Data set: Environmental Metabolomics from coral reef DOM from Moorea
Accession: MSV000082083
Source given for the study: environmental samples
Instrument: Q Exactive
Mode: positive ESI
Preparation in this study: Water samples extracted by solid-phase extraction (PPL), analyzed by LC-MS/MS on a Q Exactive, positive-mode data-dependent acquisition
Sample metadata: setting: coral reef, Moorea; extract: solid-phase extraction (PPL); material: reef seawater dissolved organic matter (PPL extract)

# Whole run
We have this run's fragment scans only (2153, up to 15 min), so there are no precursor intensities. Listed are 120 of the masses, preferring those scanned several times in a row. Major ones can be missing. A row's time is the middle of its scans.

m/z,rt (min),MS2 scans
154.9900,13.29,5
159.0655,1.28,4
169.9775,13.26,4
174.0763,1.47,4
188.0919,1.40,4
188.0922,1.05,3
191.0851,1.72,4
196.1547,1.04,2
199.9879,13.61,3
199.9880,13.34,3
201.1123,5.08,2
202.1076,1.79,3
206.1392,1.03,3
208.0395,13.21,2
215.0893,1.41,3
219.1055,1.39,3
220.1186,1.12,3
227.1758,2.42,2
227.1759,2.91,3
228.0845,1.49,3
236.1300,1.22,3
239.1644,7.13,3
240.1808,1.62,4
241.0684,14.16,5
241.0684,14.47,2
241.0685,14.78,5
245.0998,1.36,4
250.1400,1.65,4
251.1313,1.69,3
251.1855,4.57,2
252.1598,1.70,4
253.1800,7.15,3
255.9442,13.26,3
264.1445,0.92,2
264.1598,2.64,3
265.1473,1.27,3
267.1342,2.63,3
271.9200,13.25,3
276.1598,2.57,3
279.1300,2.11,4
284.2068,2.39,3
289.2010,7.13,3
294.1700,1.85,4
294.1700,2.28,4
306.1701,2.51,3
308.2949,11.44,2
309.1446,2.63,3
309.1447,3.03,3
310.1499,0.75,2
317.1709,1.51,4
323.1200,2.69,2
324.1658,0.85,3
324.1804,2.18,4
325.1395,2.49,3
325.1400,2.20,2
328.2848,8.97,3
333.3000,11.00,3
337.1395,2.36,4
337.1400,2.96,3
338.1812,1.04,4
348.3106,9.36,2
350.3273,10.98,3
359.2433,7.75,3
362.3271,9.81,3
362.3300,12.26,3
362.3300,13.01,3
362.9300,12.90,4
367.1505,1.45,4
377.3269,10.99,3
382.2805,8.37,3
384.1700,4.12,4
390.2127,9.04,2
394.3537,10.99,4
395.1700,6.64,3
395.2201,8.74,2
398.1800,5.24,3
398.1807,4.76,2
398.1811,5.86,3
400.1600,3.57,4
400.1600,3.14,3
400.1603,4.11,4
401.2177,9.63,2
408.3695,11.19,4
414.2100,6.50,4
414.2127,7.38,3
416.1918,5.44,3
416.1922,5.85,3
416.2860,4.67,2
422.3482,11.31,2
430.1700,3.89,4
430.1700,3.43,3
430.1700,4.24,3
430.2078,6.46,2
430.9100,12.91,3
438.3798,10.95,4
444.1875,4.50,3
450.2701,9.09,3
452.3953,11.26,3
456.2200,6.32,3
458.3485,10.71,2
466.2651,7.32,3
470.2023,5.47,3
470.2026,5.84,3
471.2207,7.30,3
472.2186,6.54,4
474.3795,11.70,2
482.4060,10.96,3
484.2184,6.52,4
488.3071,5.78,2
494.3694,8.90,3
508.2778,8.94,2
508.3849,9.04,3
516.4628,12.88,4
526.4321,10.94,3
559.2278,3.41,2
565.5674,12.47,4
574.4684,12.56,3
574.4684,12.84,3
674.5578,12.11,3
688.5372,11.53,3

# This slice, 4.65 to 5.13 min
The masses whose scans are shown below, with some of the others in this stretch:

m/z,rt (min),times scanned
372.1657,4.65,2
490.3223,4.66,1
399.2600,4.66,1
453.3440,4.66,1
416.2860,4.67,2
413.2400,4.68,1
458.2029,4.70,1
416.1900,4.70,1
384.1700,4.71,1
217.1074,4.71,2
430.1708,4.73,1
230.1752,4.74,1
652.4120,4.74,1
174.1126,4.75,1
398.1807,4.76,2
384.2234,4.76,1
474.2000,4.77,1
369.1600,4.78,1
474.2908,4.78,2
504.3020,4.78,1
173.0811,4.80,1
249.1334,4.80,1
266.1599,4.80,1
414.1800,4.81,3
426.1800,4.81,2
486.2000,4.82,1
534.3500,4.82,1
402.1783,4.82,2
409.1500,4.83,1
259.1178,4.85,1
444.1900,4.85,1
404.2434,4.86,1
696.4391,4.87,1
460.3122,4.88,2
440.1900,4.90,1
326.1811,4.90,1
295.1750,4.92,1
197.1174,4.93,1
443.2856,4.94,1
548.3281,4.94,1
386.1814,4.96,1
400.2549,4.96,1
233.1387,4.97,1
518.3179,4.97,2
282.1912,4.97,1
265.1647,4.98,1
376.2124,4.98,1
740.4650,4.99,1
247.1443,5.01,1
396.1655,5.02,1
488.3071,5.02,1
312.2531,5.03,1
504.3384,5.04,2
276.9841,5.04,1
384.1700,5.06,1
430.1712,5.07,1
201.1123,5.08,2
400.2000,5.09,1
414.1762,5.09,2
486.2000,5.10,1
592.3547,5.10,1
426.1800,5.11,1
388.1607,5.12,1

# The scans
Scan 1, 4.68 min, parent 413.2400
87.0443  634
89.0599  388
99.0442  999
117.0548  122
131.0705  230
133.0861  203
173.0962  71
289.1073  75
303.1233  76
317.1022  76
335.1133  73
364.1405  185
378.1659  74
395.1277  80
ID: [M+H]+ of C18H36O10; a weak lead is COC(=O)CCOCCOCCOCCOCCOCCOCCOCCO or something close to it. Confidence 0.51.
Peaks:
- m/z 87.0443 C4H7O2+
- m/z 89.0599 C4H9O2+
- m/z 99.0442 C5H7O2+
- m/z 117.0548 C5H9O3+
- m/z 131.0705 C6H11O3+
- m/z 133.0861 C6H13O3+
- m/z 173.0962 C12H13O+
Possible structures for C18H36O10 [M+H]+ (probability):
- COC(=O)CCOCCOCCOCCOCCOCCOCCOCCO (0.40)
- none of these (0.60)

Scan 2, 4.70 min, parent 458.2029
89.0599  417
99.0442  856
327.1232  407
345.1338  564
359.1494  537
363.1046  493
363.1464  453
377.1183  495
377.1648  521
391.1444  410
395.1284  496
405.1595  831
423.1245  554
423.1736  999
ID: Composition C21H32NO10+; not identified further. A better scan would help confirm this.

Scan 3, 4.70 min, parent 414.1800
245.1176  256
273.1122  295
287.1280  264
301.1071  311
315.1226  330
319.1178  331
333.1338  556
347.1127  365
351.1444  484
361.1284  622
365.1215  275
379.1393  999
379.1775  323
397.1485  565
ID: Likely metal adduct ion. Confidence 0.74.

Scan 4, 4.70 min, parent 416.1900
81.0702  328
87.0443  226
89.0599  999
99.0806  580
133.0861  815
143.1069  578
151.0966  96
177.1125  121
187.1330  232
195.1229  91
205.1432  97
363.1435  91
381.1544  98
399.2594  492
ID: Ion C19H30NO9+, likely [M+NH4]+ of C19H26O9; structure open. Confidence 0.89.
Peaks:
- m/z 81.0702 C6H9+
- m/z 87.0443 C4H7O2+
- m/z 89.0599 C4H9O2+
- m/z 99.0806 C6H11O+
- m/z 133.0861 C6H13O3+
- m/z 143.1069 C8H15O2+
- m/z 151.0966 C6H15O4+
- m/z 177.1125 C8H17O4+
- m/z 187.1330 C10H19O3+
- m/z 195.1229 C8H19O5+
- m/z 205.1432 C10H21O4+
- m/z 363.1435 C19H23O7+ (2 H2O + NH3 lost)
- m/z 381.1544 C19H25O8+ (H2O + NH3 lost)

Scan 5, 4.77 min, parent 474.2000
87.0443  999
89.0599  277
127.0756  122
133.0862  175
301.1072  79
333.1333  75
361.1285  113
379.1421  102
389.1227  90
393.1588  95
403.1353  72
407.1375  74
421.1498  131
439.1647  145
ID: Best ion formula, uncertain: C21H32NO11+. Confidence 0.65.
Peaks:
- m/z 87.0443 C4H7O2+
- m/z 89.0599 C4H9O2+
- m/z 127.0756 C7H11O2+
- m/z 133.0862 C6H13O3+
- m/z 333.1333 C18H21O6+
- m/z 361.1285 C19H21O7+
- m/z 389.1227 C20H21O8+
- m/z 421.1498 C21H25O9+ (2 H2O + NH3 lost)

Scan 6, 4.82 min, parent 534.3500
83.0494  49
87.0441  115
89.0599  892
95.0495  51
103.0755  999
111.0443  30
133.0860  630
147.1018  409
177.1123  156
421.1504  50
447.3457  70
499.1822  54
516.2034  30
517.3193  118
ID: [M+NH4]+ of C23H48O12, probably COCCOCCOCCOCCOCCOCCOCCOCCOCCOCCOCCO. Confidence 0.75. Class: Organooxygen compounds.
Peaks:
- m/z 83.0494 C5H7O+
- m/z 87.0441 C4H7O2+
- m/z 89.0599 C4H9O2+
- m/z 95.0495 C6H7O+
- m/z 103.0755 C5H11O2+ (*CCOCCOC)
- m/z 133.0860 C6H13O3+
- m/z 147.1018 C7H15O3+ (*CCOCCOCCOC)
- m/z 177.1123 C8H17O4+
Possible structures for C23H48O12 [M+NH4]+ (probability):
- COCCOCCOCCOCCOCCOCCOCCOCCOCCOCCOCCO (0.75)
- none of these (0.25)

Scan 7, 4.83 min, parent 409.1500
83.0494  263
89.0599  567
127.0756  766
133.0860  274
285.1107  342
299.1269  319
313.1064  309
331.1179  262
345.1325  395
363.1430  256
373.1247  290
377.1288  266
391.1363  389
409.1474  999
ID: Small ions: 133.0860 C6H13O3+, 127.0756 C7H11O2+, 89.0599 C4H9O2+, 83.0494 C5H7O+. No formula scored well. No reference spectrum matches.

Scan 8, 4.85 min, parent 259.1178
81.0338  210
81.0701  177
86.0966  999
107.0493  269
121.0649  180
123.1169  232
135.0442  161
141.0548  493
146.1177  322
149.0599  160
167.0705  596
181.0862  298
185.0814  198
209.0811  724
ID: Small ions: 141.0548 C7H9O3+, 123.1169 C9H15+, 121.0649 C8H9O+, 107.0493 C7H7O+, 86.0966 C5H12N+, 81.0701 C6H9+, 81.0338 C5H5O+. No formula scored well. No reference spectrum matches.

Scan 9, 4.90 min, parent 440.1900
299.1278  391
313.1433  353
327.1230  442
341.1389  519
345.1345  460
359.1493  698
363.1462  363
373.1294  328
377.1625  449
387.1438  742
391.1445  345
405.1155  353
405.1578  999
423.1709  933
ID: Ion C21H30NO9+, likely [M+NH4]+ of C21H26O9; structure open. Confidence 0.95.
Peaks:
- m/z 299.1278 C18H19O4+
- m/z 313.1433 C19H21O4+
- m/z 327.1230 C19H19O5+
- m/z 341.1389 C20H21O5+
- m/z 345.1345 C19H21O6+
- m/z 359.1493 C20H23O6+
- m/z 373.1294 C20H21O7+
- m/z 387.1438 C21H23O7+ (2 H2O + NH3 lost)

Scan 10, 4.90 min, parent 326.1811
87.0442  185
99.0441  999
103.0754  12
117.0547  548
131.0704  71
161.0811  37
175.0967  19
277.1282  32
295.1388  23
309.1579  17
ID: Ion C13H28NO8+, likely [M+NH4]+ of C13H24O8; structure open. Confidence 0.98. Class: Carboxylic acids and derivatives.
Peaks:
- m/z 87.0442 C4H7O2+
- m/z 99.0441 C5H7O2+
- m/z 117.0547 C5H9O3+
- m/z 131.0704 C6H11O3+ (C7H17NO5 lost)
Possible structures for C13H24O8 [M+NH4]+ (probability):
- COC(=O)CCOCCOCCOCCOCCC(=O)O (0.26)
- COC(=O)CCOCCOCCOCCOCC(=O)OC (0.16)
- none of these (0.58)

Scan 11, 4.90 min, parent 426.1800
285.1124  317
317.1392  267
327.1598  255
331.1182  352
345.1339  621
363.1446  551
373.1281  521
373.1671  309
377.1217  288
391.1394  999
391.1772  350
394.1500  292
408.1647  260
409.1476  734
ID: No formula scored well. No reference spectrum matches.

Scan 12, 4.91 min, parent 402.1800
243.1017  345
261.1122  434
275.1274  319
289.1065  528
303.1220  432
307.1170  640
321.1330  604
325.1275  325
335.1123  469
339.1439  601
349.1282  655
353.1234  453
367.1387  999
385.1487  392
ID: Reads as calcium adduct ion (CaC17H32NO7+). Confidence 0.85.

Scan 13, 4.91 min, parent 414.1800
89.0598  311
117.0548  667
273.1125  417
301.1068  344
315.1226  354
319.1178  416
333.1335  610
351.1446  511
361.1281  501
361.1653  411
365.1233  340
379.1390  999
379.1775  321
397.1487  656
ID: Likely metal adduct ion. Confidence 0.67.

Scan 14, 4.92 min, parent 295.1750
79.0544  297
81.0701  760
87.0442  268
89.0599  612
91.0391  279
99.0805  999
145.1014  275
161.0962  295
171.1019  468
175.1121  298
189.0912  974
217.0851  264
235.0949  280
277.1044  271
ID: Ion C13H27O7+, likely [M+H]+ of C13H26O7; structure open. A better scan would help confirm this. Confidence 0.80.
Peaks:
- m/z 79.0544 C6H7+
- m/z 81.0701 C6H9+
- m/z 87.0442 C4H7O2+
- m/z 89.0599 C4H9O2+
- m/z 91.0391 C3H7O3+
- m/z 99.0805 C6H11O+ (C7H16O6 lost)
- m/z 145.1014 C11H13+
- m/z 161.0962 C11H13O+
- m/z 175.1121 C12H15O+

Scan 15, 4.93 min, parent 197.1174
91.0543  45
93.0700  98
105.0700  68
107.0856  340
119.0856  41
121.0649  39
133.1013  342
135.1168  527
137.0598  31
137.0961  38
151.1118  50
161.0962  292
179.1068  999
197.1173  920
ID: Loliolide, C11H16O3, [M+H]+, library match (level 2). SMILES CC1(C)CC(O)CC2(C)OC(=O)C=C12. (Benzofurans).
Peaks:
- m/z 91.0543 C7H7+ (C4H10O3 lost)
- m/z 93.0700 C7H9+ (C4H8O3 lost)
- m/z 105.0700 C8H9+ (C3H8O3 lost)
- m/z 107.0856 C8H11+ (C3H6O3 lost)
- m/z 119.0856 C9H11+ (C2H6O3 lost)
- m/z 121.0649 C8H9O+ (C3H8O2 lost)
- m/z 133.1013 C10H13+ (CH2O2 + H2O lost)
- m/z 135.1168 C10H15+ (CH2O3 lost)
- m/z 137.0598 C8H9O2+ (C3H8O lost)
- m/z 137.0961 C9H13O+ (C2H4O2 lost)
- m/z 151.1118 C10H15O+ (CH2O2 lost)
- m/z 161.0962 C11H13O+ (2 H2O lost)
- m/z 179.1068 C11H15O2+ (H2O lost)
- m/z 197.1173 C11H17O3+ (precursor)

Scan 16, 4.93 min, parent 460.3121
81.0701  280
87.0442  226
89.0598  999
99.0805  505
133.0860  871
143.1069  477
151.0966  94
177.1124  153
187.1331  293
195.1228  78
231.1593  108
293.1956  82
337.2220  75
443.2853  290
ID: Ion C20H46NO10+, likely [M+NH4]+ of C20H42O10; structure open. Confidence 0.98. Class: Organooxygen compounds.
Peaks:
- m/z 81.0701 C6H9+
- m/z 87.0442 C4H7O2+
- m/z 89.0598 C4H9O2+
- m/z 99.0805 C6H11O+
- m/z 133.0860 C6H13O3+
- m/z 143.1069 C8H15O2+
- m/z 151.0966 C6H15O4+
- m/z 177.1124 C8H17O4+
- m/z 187.1331 C10H19O3+
- m/z 195.1228 C8H19O5+
- m/z 231.1593 C12H23O4+
- m/z 443.2853 C20H43O10+ (NH3 lost)

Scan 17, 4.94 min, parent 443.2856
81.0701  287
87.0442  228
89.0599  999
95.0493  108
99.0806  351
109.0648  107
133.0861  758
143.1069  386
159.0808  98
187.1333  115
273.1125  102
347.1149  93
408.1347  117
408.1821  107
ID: Appears at about the same time as scan 16, and the two masses fit one molecule, C20H42O10, as [M+NH4]+ there and [M+H]+ here. So this ion is probably C20H43O10+.
Peaks:
- m/z 81.0701 C6H9+
- m/z 87.0442 C4H7O2+
- m/z 89.0599 C4H9O2+
- m/z 95.0493 C6H7O+
- m/z 99.0806 C6H11O+
- m/z 109.0648 C7H9O+
- m/z 133.0861 C6H13O3+
- m/z 143.1069 C8H15O2+
- m/z 159.0808 C11H11O+
- m/z 187.1333 C10H19O3+

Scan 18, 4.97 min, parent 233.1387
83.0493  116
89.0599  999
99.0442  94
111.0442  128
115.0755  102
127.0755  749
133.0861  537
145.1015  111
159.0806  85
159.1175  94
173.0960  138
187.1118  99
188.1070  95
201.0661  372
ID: Ion C11H21O5+, likely [M+H]+ of C11H20O5; structure open. Confidence 0.87.
Peaks:
- m/z 83.0493 C5H7O+ (C6H14O4 lost)
- m/z 89.0599 C4H9O2+ (C7H12O3 lost)
- m/z 99.0442 C5H7O2+ (C6H14O3 lost)
- m/z 111.0442 C6H7O2+
- m/z 115.0755 C6H11O2+ (C5H10O3 lost)
- m/z 127.0755 C7H11O2+ (C4H10O3 lost)
- m/z 133.0861 C6H13O3+ (C5H8O2 lost)

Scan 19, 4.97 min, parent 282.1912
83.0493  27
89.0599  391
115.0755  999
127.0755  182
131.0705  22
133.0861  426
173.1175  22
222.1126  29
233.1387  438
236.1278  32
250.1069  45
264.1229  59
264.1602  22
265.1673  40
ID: Ion C12H28NO6+, likely [M+NH4]+ of C12H24O6; structure open. Confidence 0.99.
Peaks:
- m/z 89.0599 C4H9O2+ (C8H19NO4 lost)
- m/z 115.0755 C6H11O2+
- m/z 127.0755 C7H11O2+
- m/z 133.0861 C6H13O3+ (C6H15NO3 lost)
- m/z 233.1387 C11H21O5+

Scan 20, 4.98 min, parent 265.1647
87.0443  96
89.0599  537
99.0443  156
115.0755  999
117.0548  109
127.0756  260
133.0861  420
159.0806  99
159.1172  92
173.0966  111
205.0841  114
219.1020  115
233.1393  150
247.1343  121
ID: Comes out with scan 19, and together they fit one molecule, C12H24O6, as [M+NH4]+ there and [M+H]+ here. That would make the ion C12H25O6+.
Peaks:
- m/z 87.0443 C4H7O2+ (C8H18O4 lost)
- m/z 89.0599 C4H9O2+ (C8H16O4 lost)
- m/z 99.0443 C5H7O2+
- m/z 115.0755 C6H11O2+ (C6H14O4 lost)
- m/z 117.0548 C5H9O3+ (C7H16O3 lost)
- m/z 127.0756 C7H11O2+
- m/z 133.0861 C6H13O3+ (C6H12O3 lost)
- m/z 233.1393 C11H21O5+ (CH4O lost)

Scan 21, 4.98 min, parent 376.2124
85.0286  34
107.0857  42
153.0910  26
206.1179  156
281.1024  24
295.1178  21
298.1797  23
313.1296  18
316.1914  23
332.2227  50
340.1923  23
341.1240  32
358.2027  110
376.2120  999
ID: Ion C21H30NO5+, likely [M+H]+ of C21H29NO5; structure open. Confidence 0.75.
Peaks:
- m/z 85.0286 C4H5O2+
- m/z 107.0857 C8H11+
- m/z 153.0910 C9H13O2+
- m/z 206.1179 C12H16NO2+ (C9H14O3 lost)
- m/z 298.1797 C19H24NO2+ (C2H6O3 lost)
- m/z 316.1914 C19H26NO3+ (C2H4O2 lost)
- m/z 332.2227 C20H30NO3+ (CO2 lost)
- m/z 340.1923 C21H26NO3+ (2 H2O lost)
- m/z 358.2027 C21H28NO4+ (H2O lost)
- m/z 376.2120 C21H30NO5+ (precursor)

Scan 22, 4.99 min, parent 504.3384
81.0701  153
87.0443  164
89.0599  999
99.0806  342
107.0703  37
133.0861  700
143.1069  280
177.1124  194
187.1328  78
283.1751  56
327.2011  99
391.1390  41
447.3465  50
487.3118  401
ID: Ion C22H50NO11+, likely [M+NH4]+ of C22H46O11; structure open. Confidence 0.97. Class: Organooxygen compounds.
Peaks:
- m/z 81.0701 C6H9+
- m/z 87.0443 C4H7O2+
- m/z 89.0599 C4H9O2+
- m/z 99.0806 C6H11O+
- m/z 133.0861 C6H13O3+
- m/z 143.1069 C8H15O2+
- m/z 177.1124 C8H17O4+
- m/z 187.1328 C10H19O3+
- m/z 283.1751 C12H27O7+
- m/z 327.2011 C14H31O8+ (C8H19NO3 lost)
- m/z 487.3118 C22H47O11+ (NH3 lost)

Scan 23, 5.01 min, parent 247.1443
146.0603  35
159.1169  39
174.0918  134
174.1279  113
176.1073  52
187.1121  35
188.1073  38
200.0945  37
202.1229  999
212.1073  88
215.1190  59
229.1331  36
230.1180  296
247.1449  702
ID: Composition C14H19N2O2+; not identified further. Confidence 1.00.
Peaks:
- m/z 174.0918 C11H12NO+ (C3H7NO lost)
- m/z 174.1279 C12H16N+ (C2H3NO2 lost)
- m/z 176.1073 C11H14NO+ (C3H5NO lost)
- m/z 202.1229 C13H16NO+ (CH3NO lost)
- m/z 212.1073 C14H14NO+ (H2O + NH3 lost)
- m/z 215.1190 C13H15N2O+ (CH4O lost)
- m/z 230.1180 C14H16NO2+ (NH3 lost)
- m/z 247.1449 C14H19N2O2+ (precursor)

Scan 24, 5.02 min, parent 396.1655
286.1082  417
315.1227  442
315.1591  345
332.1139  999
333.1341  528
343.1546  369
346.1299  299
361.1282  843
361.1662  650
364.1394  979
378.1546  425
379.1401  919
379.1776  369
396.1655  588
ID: Best ion formula, uncertain: C19H26NO8+. Confidence 0.80.
Peaks:
- m/z 286.1082 C16H16NO4+
- m/z 315.1227 C18H19O5+
- m/z 332.1139 C17H18NO6+
- m/z 333.1341 C18H21O6+ (CH5NO2 lost)
- m/z 346.1299 C18H20NO6+
- m/z 361.1282 C19H21O7+ (H2O + NH3 lost)
- m/z 364.1394 C18H22NO7+ (CH4O lost)
- m/z 378.1546 C19H24NO7+ (H2O lost)
- m/z 379.1401 C19H23O8+ (NH3 lost)
- m/z 396.1655 C19H26NO8+ (precursor)

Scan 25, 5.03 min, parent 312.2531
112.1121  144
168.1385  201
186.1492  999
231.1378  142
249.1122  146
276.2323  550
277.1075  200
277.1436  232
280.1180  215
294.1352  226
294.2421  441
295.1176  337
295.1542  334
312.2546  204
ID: Ion C18H34NO3+, likely [M+H]+ of C18H33NO3; structure open.

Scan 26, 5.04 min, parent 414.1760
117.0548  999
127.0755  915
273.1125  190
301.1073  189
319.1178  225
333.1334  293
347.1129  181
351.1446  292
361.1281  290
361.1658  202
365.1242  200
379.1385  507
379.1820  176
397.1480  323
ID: Ion C19H28NO9+, likely [M+NH4]+ of C19H24O9; structure open. Confidence 0.90.
Peaks:
- m/z 117.0548 C5H9O3+
- m/z 127.0755 C7H11O2+
- m/z 273.1125 C16H17O4+
- m/z 301.1073 C17H17O5+
- m/z 319.1178 C17H19O6+
- m/z 333.1334 C18H21O6+
- m/z 347.1129 C18H19O7+
- m/z 351.1446 C18H23O7+ (CH5NO2 lost)
- m/z 361.1281 C19H21O7+ (2 H2O + NH3 lost)
- m/z 365.1242 C18H21O8+
- m/z 379.1385 C19H23O8+ (H2O + NH3 lost)

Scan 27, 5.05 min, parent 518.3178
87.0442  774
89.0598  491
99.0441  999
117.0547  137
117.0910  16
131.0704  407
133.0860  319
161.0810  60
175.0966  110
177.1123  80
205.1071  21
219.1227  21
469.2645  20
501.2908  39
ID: Ion C22H48NO12+, likely [M+NH4]+ of C22H44O12; structure open. Confidence 0.99. Class: Carboxylic acids and derivatives.
Peaks:
- m/z 87.0442 C4H7O2+
- m/z 89.0598 C4H9O2+
- m/z 99.0441 C5H7O2+
- m/z 117.0547 C5H9O3+
- m/z 131.0704 C6H11O3+
- m/z 133.0860 C6H13O3+
- m/z 161.0810 C7H13O4+
- m/z 175.0966 C8H15O4+
- m/z 177.1123 C8H17O4+
Possible structures for C22H44O12 [M+NH4]+ (probability):
- COC(=O)CCOCCOCCOCCOCCOCCOCCOCCOCCOCCO (0.47)
- COCCOCCOCCOCCOCCOCCOCCOCCOCCOCCC(=O)O (0.04)
- none of these (0.49)

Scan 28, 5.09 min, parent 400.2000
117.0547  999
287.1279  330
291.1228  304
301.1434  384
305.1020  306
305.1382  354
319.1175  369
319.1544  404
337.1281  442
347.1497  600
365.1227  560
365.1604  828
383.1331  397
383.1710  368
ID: Small ions: 117.0547 C5H9O3+. No formula scored well. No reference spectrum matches.

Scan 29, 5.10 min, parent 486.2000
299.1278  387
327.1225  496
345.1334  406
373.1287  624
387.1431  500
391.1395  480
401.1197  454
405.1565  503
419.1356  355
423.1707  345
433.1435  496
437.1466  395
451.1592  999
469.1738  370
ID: Ion C22H32NO11+, likely [M+NH4]+ of C22H28O11; structure open. Confidence 0.96.
Peaks:
- m/z 327.1225 C19H19O5+
- m/z 345.1334 C19H21O6+
- m/z 373.1287 C20H21O7+
- m/z 387.1431 C21H23O7+
- m/z 391.1395 C20H23O8+
- m/z 405.1565 C21H25O8+
- m/z 419.1356 C21H23O9+
- m/z 437.1466 C21H25O10+
- m/z 451.1592 C22H27O10+ (H2O + NH3 lost)

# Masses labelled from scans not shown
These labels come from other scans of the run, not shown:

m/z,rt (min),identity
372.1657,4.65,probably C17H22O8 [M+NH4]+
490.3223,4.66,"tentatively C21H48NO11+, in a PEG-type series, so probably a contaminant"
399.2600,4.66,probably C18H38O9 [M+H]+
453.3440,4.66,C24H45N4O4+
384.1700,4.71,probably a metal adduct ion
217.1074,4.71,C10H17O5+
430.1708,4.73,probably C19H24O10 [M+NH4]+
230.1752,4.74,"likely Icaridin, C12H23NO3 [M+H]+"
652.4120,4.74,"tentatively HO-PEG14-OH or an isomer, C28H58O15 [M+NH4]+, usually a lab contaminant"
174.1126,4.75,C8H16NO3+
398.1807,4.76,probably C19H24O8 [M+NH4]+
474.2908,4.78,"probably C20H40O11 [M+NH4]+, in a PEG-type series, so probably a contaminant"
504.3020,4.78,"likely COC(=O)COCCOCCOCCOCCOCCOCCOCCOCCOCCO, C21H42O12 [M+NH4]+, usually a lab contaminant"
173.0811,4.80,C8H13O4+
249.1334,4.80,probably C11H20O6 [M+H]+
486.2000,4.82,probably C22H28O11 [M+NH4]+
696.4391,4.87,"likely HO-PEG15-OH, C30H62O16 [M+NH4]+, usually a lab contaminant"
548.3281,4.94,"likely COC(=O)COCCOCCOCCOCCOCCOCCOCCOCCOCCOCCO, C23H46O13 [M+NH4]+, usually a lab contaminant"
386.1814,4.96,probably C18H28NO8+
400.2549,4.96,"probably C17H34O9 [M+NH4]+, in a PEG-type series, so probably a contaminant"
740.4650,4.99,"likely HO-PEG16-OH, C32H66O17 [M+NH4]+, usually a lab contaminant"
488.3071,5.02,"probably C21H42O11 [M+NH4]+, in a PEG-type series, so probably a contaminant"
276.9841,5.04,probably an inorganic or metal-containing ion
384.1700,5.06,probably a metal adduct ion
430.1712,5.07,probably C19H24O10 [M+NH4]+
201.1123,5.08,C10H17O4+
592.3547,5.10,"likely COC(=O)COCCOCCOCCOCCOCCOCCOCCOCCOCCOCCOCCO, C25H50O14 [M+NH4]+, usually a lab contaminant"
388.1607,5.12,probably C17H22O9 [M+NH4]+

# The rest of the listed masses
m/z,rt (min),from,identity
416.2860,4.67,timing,probably [M+NH4]+ of the molecule that gives 399.2600 (C18H38O9)
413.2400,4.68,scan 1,"tentatively COC(=O)CCOCCOCCOCCOCCOCCOCCOCCO or an isomer, C18H36O10 [M+H]+, usually a lab contaminant"
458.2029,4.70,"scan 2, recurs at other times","probably C21H32NO10+ (perhaps background, or a peak's tail)"
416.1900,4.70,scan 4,probably C19H26O9 [M+NH4]+
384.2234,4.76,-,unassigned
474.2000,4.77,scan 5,tentatively C21H32NO11+
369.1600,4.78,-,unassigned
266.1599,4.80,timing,probably [M+NH4]+ of the molecule that gives 249.1334 (C11H20O6)
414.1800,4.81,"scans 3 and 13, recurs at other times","probably a metal adduct ion (perhaps background, or a peak's tail)"
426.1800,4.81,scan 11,unassigned
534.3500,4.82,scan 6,"likely COCCOCCOCCOCCOCCOCCOCCOCCOCCOCCOCCO, C23H48O12 [M+NH4]+, usually a lab contaminant"
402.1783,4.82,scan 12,probably a calcium adduct ion
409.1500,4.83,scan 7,unassigned
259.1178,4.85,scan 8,unassigned
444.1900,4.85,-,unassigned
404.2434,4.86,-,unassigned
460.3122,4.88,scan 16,"probably C20H42O10 [M+NH4]+, in a PEG-type series, so probably a contaminant"
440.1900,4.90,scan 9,probably C21H26O9 [M+NH4]+
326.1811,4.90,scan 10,"probably C13H24O8 [M+NH4]+, in a PEG-type series, so probably a contaminant"
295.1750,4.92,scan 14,probably C13H26O7 [M+H]+
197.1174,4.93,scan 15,"putatively Loliolide, C11H16O3 [M+H]+"
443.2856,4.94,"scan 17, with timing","probably [M+H]+ of the molecule that gives 460.3122 (C20H42O10), in a PEG-type series, so probably a contaminant"
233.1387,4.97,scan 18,probably C11H20O5 [M+H]+
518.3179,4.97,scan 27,"probably C22H44O12 [M+NH4]+, in a PEG-type series, so probably a contaminant"
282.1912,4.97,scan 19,"probably C12H24O6 [M+NH4]+, in a PEG-type series, so probably a contaminant"
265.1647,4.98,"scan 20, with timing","probably [M+H]+ of the molecule that gives 282.1912 (C12H24O6), in a PEG-type series, so probably a contaminant"
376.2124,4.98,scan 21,probably C21H29NO5 [M+H]+
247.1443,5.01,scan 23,C14H19N2O2+
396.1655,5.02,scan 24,tentatively C19H26NO8+
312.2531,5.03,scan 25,probably C18H33NO3 [M+H]+
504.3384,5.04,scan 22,"probably C22H46O11 [M+NH4]+, in a PEG-type series, so probably a contaminant"
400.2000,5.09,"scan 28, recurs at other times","unassigned (perhaps background, or a peak's tail)"
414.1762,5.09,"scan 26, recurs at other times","probably C19H24O9 [M+NH4]+ (perhaps background, or a peak's tail)"
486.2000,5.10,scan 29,probably C22H28O11 [M+NH4]+
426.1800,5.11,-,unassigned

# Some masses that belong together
- At 4.66 min, 2 masses probably come from one molecule, C18H38O9: 399.2600 [M+H]+ and 416.2860 [M+NH4]+.
- At 4.80 min, 2 masses probably come from one molecule, C11H20O6: 249.1334 [M+H]+ and 266.1599 [M+NH4]+.
- At 4.88 min, 2 masses probably come from one molecule, C20H42O10, in a PEG-type series, so probably a contaminant: 460.3122 [M+NH4]+ and 443.2856 [M+H]+.
- At 4.97 min, 2 masses probably come from one molecule, C12H24O6, in a PEG-type series, so probably a contaminant: 282.1912 [M+NH4]+ and 265.1647 [M+H]+.